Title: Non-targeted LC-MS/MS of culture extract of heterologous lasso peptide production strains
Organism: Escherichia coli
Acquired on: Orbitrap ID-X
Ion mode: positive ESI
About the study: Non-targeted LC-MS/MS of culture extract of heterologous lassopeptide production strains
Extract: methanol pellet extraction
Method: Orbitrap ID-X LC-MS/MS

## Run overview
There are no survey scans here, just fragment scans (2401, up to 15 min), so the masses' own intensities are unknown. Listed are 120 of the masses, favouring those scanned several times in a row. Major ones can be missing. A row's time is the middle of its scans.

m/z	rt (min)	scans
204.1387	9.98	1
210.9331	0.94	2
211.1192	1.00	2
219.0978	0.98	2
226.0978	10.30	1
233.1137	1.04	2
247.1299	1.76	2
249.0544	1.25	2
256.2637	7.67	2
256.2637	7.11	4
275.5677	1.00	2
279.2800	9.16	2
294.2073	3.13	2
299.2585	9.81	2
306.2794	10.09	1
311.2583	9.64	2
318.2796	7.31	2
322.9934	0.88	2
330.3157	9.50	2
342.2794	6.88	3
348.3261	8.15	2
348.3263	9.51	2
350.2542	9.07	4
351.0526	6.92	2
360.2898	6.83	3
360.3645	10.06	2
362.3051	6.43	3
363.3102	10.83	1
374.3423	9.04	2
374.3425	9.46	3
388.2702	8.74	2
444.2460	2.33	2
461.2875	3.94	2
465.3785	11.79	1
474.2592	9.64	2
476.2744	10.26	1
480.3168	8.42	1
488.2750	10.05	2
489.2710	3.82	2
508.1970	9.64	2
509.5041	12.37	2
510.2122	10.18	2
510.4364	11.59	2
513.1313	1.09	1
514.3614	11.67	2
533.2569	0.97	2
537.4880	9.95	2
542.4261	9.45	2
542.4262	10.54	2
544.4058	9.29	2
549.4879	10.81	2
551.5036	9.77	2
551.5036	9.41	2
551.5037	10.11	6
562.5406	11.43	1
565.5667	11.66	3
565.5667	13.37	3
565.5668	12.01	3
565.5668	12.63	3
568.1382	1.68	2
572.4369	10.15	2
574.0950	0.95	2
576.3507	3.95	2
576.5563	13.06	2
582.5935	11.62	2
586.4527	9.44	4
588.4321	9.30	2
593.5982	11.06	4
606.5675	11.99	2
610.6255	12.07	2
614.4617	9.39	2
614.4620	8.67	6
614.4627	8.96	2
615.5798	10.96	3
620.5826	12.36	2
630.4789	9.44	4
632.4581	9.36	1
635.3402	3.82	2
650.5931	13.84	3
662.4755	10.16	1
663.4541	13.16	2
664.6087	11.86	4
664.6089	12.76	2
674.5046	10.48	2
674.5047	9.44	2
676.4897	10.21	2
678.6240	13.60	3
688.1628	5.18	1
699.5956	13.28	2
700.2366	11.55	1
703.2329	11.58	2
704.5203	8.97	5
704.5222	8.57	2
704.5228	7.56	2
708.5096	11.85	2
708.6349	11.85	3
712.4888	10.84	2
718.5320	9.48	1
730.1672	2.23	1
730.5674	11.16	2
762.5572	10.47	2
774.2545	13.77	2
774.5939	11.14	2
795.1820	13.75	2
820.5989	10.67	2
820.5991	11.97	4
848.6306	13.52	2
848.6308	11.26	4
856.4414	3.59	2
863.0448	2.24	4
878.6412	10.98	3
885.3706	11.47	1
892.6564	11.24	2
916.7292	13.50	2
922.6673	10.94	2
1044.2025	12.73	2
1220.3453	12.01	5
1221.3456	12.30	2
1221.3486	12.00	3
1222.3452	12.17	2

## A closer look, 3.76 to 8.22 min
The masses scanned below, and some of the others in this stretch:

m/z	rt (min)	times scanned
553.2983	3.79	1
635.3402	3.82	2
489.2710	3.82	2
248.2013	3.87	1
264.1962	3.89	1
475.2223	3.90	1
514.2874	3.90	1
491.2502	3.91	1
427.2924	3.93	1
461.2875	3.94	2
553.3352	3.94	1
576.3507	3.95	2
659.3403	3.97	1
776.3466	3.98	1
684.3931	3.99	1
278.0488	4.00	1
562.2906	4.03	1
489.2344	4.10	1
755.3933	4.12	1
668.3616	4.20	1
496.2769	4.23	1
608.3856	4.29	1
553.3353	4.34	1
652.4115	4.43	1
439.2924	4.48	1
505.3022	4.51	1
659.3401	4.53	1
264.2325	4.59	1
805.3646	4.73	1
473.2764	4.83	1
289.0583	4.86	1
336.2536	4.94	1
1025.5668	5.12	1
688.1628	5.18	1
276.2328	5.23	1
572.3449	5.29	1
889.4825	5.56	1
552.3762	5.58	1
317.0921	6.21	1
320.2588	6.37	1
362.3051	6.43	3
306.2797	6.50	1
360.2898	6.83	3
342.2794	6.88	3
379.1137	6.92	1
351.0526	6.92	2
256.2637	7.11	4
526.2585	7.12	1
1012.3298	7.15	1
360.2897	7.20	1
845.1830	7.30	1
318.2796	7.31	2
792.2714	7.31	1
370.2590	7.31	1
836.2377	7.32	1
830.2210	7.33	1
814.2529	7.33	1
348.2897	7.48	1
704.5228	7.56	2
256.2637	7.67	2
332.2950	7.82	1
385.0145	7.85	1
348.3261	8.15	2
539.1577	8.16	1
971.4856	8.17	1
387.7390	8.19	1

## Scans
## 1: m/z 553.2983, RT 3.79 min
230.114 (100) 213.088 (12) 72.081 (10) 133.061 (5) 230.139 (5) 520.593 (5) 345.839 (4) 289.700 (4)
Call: Likely formula C25H40N6O8 ([M+H]+, ion C25H41N6O8+).
Fragment ions:
72.081 = C4H10N+
133.061 = C4H9N2O3+
213.088 = C10H9N6+
230.114 = C9H16N3O4+
Structure candidates for C25H40N6O8 [M+H]+, most likely first:
0.10 CCC(C)C(NC(=O)C1CCC(=O)N1)C(=O)NC(C(=O)N1CCCC1C(=O)NC(CC(N)=O)C(=O)O)C(C)C (in silico)
0.90 not listed

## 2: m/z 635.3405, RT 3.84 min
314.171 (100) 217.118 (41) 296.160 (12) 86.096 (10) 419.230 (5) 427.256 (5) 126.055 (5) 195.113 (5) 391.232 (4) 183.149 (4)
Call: Likely formula C30H46N6O9 ([M+H]+, ion C30H47N6O9+). Class: Polypeptides.
Fragment ions:
86.096 = C5H12N+
126.055 = C6H8NO2+
183.149 = C10H19N2O+
195.113 = C10H15N2O2+
217.118 = C9H17N2O4+
296.160 = C14H22N3O4+
314.171 = C14H24N3O5+
391.232 = C19H35O8+
Structure candidates for C30H46N6O9 [M+H]+, most likely first:
0.13 CC(C)CC(NC(=O)C1CCCN1C(=O)C1CCC(=O)N1)C(=O)N1CCCC1C(=O)N1CCCC1C(=O)NC(C(=O)O)C(C)O (in silico)
0.03 CCC(C)C(NC(=O)C1CCCN1C(=O)C1CCC(=O)N1)C(=O)N1CCCC1C(=O)N1CCCC1C(=O)NC(C(=O)O)C(C)O (in silico)
0.84 not listed

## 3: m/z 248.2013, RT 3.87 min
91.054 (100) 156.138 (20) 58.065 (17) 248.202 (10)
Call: Likely formula C16H26NO ([M]+, ion C16H26NO+).
Fragment ions:
58.065 = C3H8N+
91.054 = C7H7+
156.138 = C9H18NO+
248.202 = precursor
Structure candidates for C16H26NO [M]+, most likely first:
0.23 CC(=O)CCCCC[N+](C)(C)Cc1ccccc1 (in silico)
0.77 not listed

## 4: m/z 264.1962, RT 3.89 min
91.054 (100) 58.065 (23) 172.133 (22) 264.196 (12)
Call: Likely formula C16H26NO2 ([M]+, ion C16H26NO2+). Class: Benzene and substituted derivatives.
Fragment ions:
58.065 = C3H8N+
91.054 = C7H7+
172.133 = C9H18NO2+
264.196 = precursor
Structure candidates for C16H26NO2 [M]+, most likely first:
0.18 C[N+](C)(CCCCCCC(=O)O)Cc1ccccc1 (in silico)
0.82 not listed

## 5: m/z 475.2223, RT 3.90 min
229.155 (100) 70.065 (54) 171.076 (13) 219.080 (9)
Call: Composition C20H35N4O7S+; not identified further.
Fragment ions:
70.065 = C4H8N+
171.076 = C7H11N2O3+
229.155 = C11H21N2O3+

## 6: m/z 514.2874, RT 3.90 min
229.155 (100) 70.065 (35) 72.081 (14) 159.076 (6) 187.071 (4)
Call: Composition C23H40N5O8+; not identified further.
Fragment ions:
70.065 = C4H8N+
72.081 = C4H10N+
159.076 = C6H11N2O3+
187.071 = C7H11N2O4+
229.155 = C11H21N2O3+

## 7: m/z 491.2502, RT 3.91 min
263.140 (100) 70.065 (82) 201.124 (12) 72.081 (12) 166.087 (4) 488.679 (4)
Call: Likely formula C24H34N4O7 ([M+H]+, ion C24H35N4O7+). Class: Carboxylic acids and derivatives.
Fragment ions:
70.065 = C4H8N+
72.081 = C4H10N+
166.087 = C9H12NO2+
201.124 = C9H17N2O3+
263.140 = C14H19N2O3+
Structure candidates for C24H34N4O7 [M+H]+, most likely first:
0.21 CC(C)C(N)C(=O)NC(CCC(=O)O)C(=O)N1CCCC1C(=O)NC(Cc1ccccc1)C(=O)O (in silico)
0.79 not listed

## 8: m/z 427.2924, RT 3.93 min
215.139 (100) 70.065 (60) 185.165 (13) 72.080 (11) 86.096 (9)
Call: Likely formula C21H38N4O5 ([M+H]+, ion C21H39N4O5+).
Fragment ions:
70.065 = C4H8N+
72.080 = C4H10N+
86.096 = C5H12N+
185.165 = C10H21N2O+
215.139 = C10H19N2O3+
Structure candidates for C21H38N4O5 [M+H]+, most likely first:
0.15 CC(C)CC(NC(=O)C(N)C(C)C)C(=O)N1CCCC1C(=O)NC(C(=O)O)C(C)C
0.07 CCC(C)C(NC(=O)C(N)C(C)C)C(=O)N1CCCC1C(=O)NC(C(=O)O)C(C)C (in silico)
0.78 not listed

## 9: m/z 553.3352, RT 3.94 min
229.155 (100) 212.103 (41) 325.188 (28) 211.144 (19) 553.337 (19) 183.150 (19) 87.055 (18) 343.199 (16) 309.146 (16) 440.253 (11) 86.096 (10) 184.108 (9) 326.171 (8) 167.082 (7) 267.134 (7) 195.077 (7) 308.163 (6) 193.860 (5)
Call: Likely formula C26H44N6O7 ([M+H]+, ion C26H45N6O7+).
Fragment ions:
86.096 = C5H12N+
87.055 = C3H7N2O+
167.082 = C8H11N2O2+
183.150 = C10H19N2O+
184.108 = C8H14N3O2+
195.077 = C9H11N2O3+
211.144 = C11H19N2O2+
212.103 = C9H14N3O3+
229.155 = C11H21N2O3+
267.134 = C13H19N2O4+
325.188 = C15H25N4O4+
326.171 = C15H24N3O5+
440.253 = C25H34N3O4+
553.337 = precursor

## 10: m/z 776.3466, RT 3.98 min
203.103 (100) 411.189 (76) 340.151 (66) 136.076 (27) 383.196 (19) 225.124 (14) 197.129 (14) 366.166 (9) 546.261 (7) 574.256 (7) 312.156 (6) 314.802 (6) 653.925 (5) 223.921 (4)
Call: Likely formula C35H49N7O13 ([M+H]+, ion C35H50N7O13+). Class: Polypeptides.
Fragment ions:
136.076 = C8H10NO+
197.129 = C10H17N2O2+
225.124 = C11H17N2O3+
312.156 = C15H18N7O+
340.151 = C16H18N7O2+
383.196 = C22H27N2O4+
546.261 = C19H40N5O13+
Structure candidates for C35H49N7O13 [M+H]+, most likely first:
0.10 CC(C)CC(NC(=O)C1CCC(=O)N1)C(=O)NC(CC(=O)O)C(=O)NC(C)C(=O)NC(Cc1ccc(O)cc1)C(=O)N1CCCC1C(=O)NC(CO)C(=O)O (in silico)
0.90 not listed

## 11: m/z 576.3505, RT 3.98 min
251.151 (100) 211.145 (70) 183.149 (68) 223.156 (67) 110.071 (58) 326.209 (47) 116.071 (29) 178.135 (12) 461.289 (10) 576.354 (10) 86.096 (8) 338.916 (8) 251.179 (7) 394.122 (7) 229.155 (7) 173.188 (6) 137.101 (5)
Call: Likely formula C28H45N7O6 ([M+H]+, ion C28H46N7O6+). Class: Polypeptides.
Fragment ions:
86.096 = C5H12N+
110.071 = C5H8N3+
116.071 = C5H10NO2+
178.135 = C10H16N3+
183.149 = C10H19N2O+
211.145 = C11H19N2O2+
223.156 = C11H19N4O+
251.151 = C14H21NO3+•
251.179 = C19H23+
326.209 = C17H24N7+
576.354 = precursor

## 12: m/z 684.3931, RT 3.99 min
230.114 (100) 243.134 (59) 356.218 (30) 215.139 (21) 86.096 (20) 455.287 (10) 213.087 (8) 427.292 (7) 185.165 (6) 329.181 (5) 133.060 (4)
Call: Likely formula C31H53N7O10 ([M+H]+, ion C31H54N7O10+). Class: Carboxylic acids and derivatives.
Fragment ions:
86.096 = C5H12N+
133.060 = C4H9N2O3+
185.165 = C10H21N2O+
213.087 = C9H13N2O4+
215.139 = C10H19N2O3+
427.292 = C21H39N4O5+
455.287 = C22H39N4O6+

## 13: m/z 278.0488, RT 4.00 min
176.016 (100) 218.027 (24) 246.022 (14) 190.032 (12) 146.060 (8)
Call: Ion formula probably C13H12NO4S+.
Fragment ions:
146.060 = C9H8NO+
176.016 = C9H6NOS+
190.032 = C10H8NOS+
218.027 = C11H8NO2S+
246.022 = C12H8NO3S+

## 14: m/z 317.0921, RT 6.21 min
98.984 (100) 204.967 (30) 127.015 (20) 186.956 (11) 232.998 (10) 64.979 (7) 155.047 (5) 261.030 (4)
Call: Likely formula C10H22O7P2 ([M+H]+, ion C10H23O7P2+).
Fragment ions:
98.984 = H4O4P+
127.015 = C2H8O4P+
155.047 = C4H12O4P+
186.956 = C2H5O6P2+
204.967 = C2H7O7P2+
Structure candidates for C10H22O7P2 [M+H]+, most likely first:
0.14 2-diethoxyphosphorylethenyl diethyl phosphate, CCOP(=O)(C=COP(=O)(OCC)OCC)OCC
0.08 1-diethoxyphosphorylethenyl diethyl phosphate, C=C(OP(=O)(OCC)OCC)P(=O)(OCC)OCC
0.06 CCOP(=O)(OCC)C(=CO)P(=O)(OCC)OCC (in silico)
0.72 not listed

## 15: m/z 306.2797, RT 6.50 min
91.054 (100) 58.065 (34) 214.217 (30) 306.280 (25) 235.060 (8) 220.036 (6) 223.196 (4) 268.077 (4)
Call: Likely formula C20H36NO ([M]+, ion C20H36NO+). Class: Benzene and substituted derivatives.
Fragment ions:
58.065 = C3H8N+
91.054 = C7H7+
214.217 = C13H28NO+
306.280 = precursor
Structure candidates for C20H36NO [M]+, most likely first:
0.07 CCCCCCCCCCCC[N+](C)(O)Cc1ccccc1 (in silico)
0.06 C[N+](C)(CCCCCCCCCCCO)Cc1ccccc1 (in silico)
0.87 not listed

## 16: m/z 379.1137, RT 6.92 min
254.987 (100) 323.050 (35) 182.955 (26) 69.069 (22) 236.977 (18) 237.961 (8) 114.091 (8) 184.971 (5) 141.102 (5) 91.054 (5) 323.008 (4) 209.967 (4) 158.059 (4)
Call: Precursor loses C4H8 to 323.050. Fragments with one fitting formula: 114.091 C6H12NO+, 69.069 C5H9+.

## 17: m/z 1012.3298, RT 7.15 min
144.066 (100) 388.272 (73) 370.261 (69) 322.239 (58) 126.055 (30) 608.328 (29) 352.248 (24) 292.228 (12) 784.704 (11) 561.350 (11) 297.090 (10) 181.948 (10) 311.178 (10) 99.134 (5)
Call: Fragments with one fitting formula: 144.066 C6H10NO3+, 126.055 C6H8NO2+.

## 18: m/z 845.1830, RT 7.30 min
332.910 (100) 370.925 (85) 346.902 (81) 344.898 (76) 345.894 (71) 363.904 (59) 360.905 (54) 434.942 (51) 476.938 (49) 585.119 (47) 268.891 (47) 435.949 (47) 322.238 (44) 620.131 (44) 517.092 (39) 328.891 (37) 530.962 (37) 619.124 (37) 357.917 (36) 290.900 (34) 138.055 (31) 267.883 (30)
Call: Fragments with one fitting formula: 138.055 C7H8NO2+.

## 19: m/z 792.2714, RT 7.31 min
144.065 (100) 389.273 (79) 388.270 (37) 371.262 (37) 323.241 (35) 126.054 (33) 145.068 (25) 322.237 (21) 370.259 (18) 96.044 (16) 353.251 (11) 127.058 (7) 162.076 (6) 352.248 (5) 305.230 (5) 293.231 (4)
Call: Likely UDP-3-O-[(3R)-3-hydroxytetradecanoyl]-glucosamine, CCCCCCCCCCCC(O)CC(=O)OC1C(N)C(OP(=O)(O)OP(=O)(O)OCC2OC(n3ccc(=O)[nH]c3=O)C(O)C2O)OC(CO)C1O or a close isomer (C29H51N3O18P2, [M+H]+).
Fragment ions:
96.044 = C5H6NO+
126.054 = C6H8NO2+
144.065 = C6H10NO3+
162.076 = C6H12NO4+
293.231 = C15H33O5+
322.237 = C19H32NO3+
352.248 = C20H34NO4+
370.259 = C20H36NO5+
388.270 = C20H38NO6+

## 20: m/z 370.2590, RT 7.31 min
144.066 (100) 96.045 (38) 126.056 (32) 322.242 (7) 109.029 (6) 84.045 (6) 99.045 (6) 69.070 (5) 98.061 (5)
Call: Composition C20H36NO5+; not identified further.

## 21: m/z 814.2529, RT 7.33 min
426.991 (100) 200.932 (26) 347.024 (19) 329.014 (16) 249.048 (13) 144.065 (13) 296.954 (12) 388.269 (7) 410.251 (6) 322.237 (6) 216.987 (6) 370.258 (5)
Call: Elutes with scan 19, and together they fit one molecule, C29H51N3O18P2, as [M+H]+ there and [M+Na]+ here. The ion is then C29H51N3NaO18P2+.
Fragment ions:
216.987 = C5H7NaO6P+
370.258 = C20H36NO5+
410.251 = C20H37NNaO6+

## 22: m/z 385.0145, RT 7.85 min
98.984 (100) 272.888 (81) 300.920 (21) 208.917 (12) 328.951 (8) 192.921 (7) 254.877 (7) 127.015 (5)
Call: Reads as inorganic or metal-containing ion.

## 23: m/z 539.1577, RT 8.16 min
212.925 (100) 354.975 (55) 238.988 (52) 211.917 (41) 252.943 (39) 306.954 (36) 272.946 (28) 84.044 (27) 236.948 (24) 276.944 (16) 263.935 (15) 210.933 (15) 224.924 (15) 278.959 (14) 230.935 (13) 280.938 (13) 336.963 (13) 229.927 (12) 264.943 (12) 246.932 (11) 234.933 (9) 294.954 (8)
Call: Fragments with one fitting formula: 84.044 C4H6NO+. Commonly read as 84.044 (glutamate or glutamine fragment), though other structures fit.

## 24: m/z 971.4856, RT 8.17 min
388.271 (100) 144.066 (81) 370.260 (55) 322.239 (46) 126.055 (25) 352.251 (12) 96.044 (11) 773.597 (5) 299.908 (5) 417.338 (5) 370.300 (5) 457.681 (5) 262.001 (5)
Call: Fragments with one fitting formula: 144.066 C6H10NO3+, 126.055 C6H8NO2+, 96.044 C5H6NO+.

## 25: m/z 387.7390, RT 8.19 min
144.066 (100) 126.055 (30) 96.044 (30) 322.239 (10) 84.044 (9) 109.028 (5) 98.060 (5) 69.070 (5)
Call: Fragments with one fitting formula: 144.066 C6H10NO3+, 126.055 C6H8NO2+, 109.028 C6H5O2+, 96.044 C5H6NO+, 84.044 C4H6NO+.

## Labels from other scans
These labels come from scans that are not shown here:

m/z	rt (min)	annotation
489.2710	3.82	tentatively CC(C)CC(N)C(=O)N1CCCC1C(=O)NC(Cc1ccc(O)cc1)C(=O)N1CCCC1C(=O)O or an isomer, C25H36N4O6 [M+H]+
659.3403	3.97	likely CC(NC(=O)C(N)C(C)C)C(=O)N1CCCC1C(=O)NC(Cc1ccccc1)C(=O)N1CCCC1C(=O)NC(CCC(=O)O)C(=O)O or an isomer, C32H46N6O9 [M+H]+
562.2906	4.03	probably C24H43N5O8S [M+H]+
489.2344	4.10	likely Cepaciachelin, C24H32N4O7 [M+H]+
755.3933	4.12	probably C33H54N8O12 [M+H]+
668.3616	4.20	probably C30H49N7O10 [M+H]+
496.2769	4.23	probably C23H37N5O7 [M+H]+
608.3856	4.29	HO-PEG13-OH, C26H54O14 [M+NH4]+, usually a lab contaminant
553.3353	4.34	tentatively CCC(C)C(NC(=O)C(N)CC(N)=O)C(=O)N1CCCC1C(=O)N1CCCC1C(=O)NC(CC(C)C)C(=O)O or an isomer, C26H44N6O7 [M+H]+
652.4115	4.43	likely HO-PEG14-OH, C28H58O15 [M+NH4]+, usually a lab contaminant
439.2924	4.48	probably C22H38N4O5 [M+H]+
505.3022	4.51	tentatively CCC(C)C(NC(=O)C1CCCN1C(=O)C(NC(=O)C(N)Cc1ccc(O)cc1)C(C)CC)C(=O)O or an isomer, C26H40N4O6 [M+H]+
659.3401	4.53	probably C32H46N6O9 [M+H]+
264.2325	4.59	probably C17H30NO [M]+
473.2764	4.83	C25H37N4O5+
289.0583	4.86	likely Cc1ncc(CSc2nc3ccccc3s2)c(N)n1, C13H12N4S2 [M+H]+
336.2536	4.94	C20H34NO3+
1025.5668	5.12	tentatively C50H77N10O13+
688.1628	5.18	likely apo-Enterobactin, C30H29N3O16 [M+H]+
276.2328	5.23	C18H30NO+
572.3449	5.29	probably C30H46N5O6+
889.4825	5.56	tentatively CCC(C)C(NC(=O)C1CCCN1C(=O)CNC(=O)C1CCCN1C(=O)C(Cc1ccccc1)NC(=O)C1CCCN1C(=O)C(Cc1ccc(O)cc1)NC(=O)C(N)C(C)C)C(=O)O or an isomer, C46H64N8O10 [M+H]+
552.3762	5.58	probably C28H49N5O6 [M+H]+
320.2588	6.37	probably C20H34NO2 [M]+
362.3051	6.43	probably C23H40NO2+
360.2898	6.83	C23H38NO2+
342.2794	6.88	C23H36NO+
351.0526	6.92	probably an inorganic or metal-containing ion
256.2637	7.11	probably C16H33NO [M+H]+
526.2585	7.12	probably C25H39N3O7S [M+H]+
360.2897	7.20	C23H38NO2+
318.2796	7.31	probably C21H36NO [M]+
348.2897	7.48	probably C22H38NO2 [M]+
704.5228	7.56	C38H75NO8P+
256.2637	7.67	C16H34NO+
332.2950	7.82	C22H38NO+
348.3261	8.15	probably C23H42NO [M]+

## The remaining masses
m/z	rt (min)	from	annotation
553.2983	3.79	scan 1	probably C25H40N6O8 [M+H]+
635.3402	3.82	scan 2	probably C30H46N6O9 [M+H]+
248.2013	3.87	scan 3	probably C16H26NO [M]+
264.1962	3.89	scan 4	probably C16H26NO2 [M]+
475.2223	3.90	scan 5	C20H35N4O7S+
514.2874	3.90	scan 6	C23H40N5O8+
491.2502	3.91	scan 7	probably C24H34N4O7 [M+H]+
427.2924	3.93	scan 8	probably C21H38N4O5 [M+H]+
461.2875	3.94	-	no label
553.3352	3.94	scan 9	probably C26H44N6O7 [M+H]+
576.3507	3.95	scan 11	probably C28H45N7O6 [M+H]+
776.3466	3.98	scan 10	probably C35H49N7O13 [M+H]+
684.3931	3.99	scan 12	probably C31H53N7O10 [M+H]+
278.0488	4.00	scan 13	tentatively C13H12NO4S+
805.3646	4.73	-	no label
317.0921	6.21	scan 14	probably C10H22O7P2 [M+H]+
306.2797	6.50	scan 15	probably C20H36NO [M]+
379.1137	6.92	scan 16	no label
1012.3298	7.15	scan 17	no label
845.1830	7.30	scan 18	no label
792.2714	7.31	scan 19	likely UDP-3-O-[(3R)-3-hydroxytetradecanoyl]-glucosamine or an isomer, C29H51N3O18P2 [M+H]+
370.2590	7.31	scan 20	probably C20H36NO5+
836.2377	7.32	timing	probably [M+2Na-H]+ of the molecule that gives 792.2714 (C29H51N3O18P2)
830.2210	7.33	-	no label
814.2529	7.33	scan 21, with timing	probably [M+Na]+ of the molecule that gives 792.2714 (C29H51N3O18P2)
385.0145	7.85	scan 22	probably an inorganic or metal-containing ion
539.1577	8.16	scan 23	no label
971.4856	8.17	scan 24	no label
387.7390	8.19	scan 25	no label

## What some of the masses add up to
- At 7.31 min, 3 masses probably come from one molecule, likely UDP-3-O-[(3R)-3-hydroxytetradecanoyl]-glucosamine or an isomer (C29H51N3O18P2): 792.2714 [M+H]+, 814.2529 [M+Na]+ and 836.2377 [M+2Na-H]+.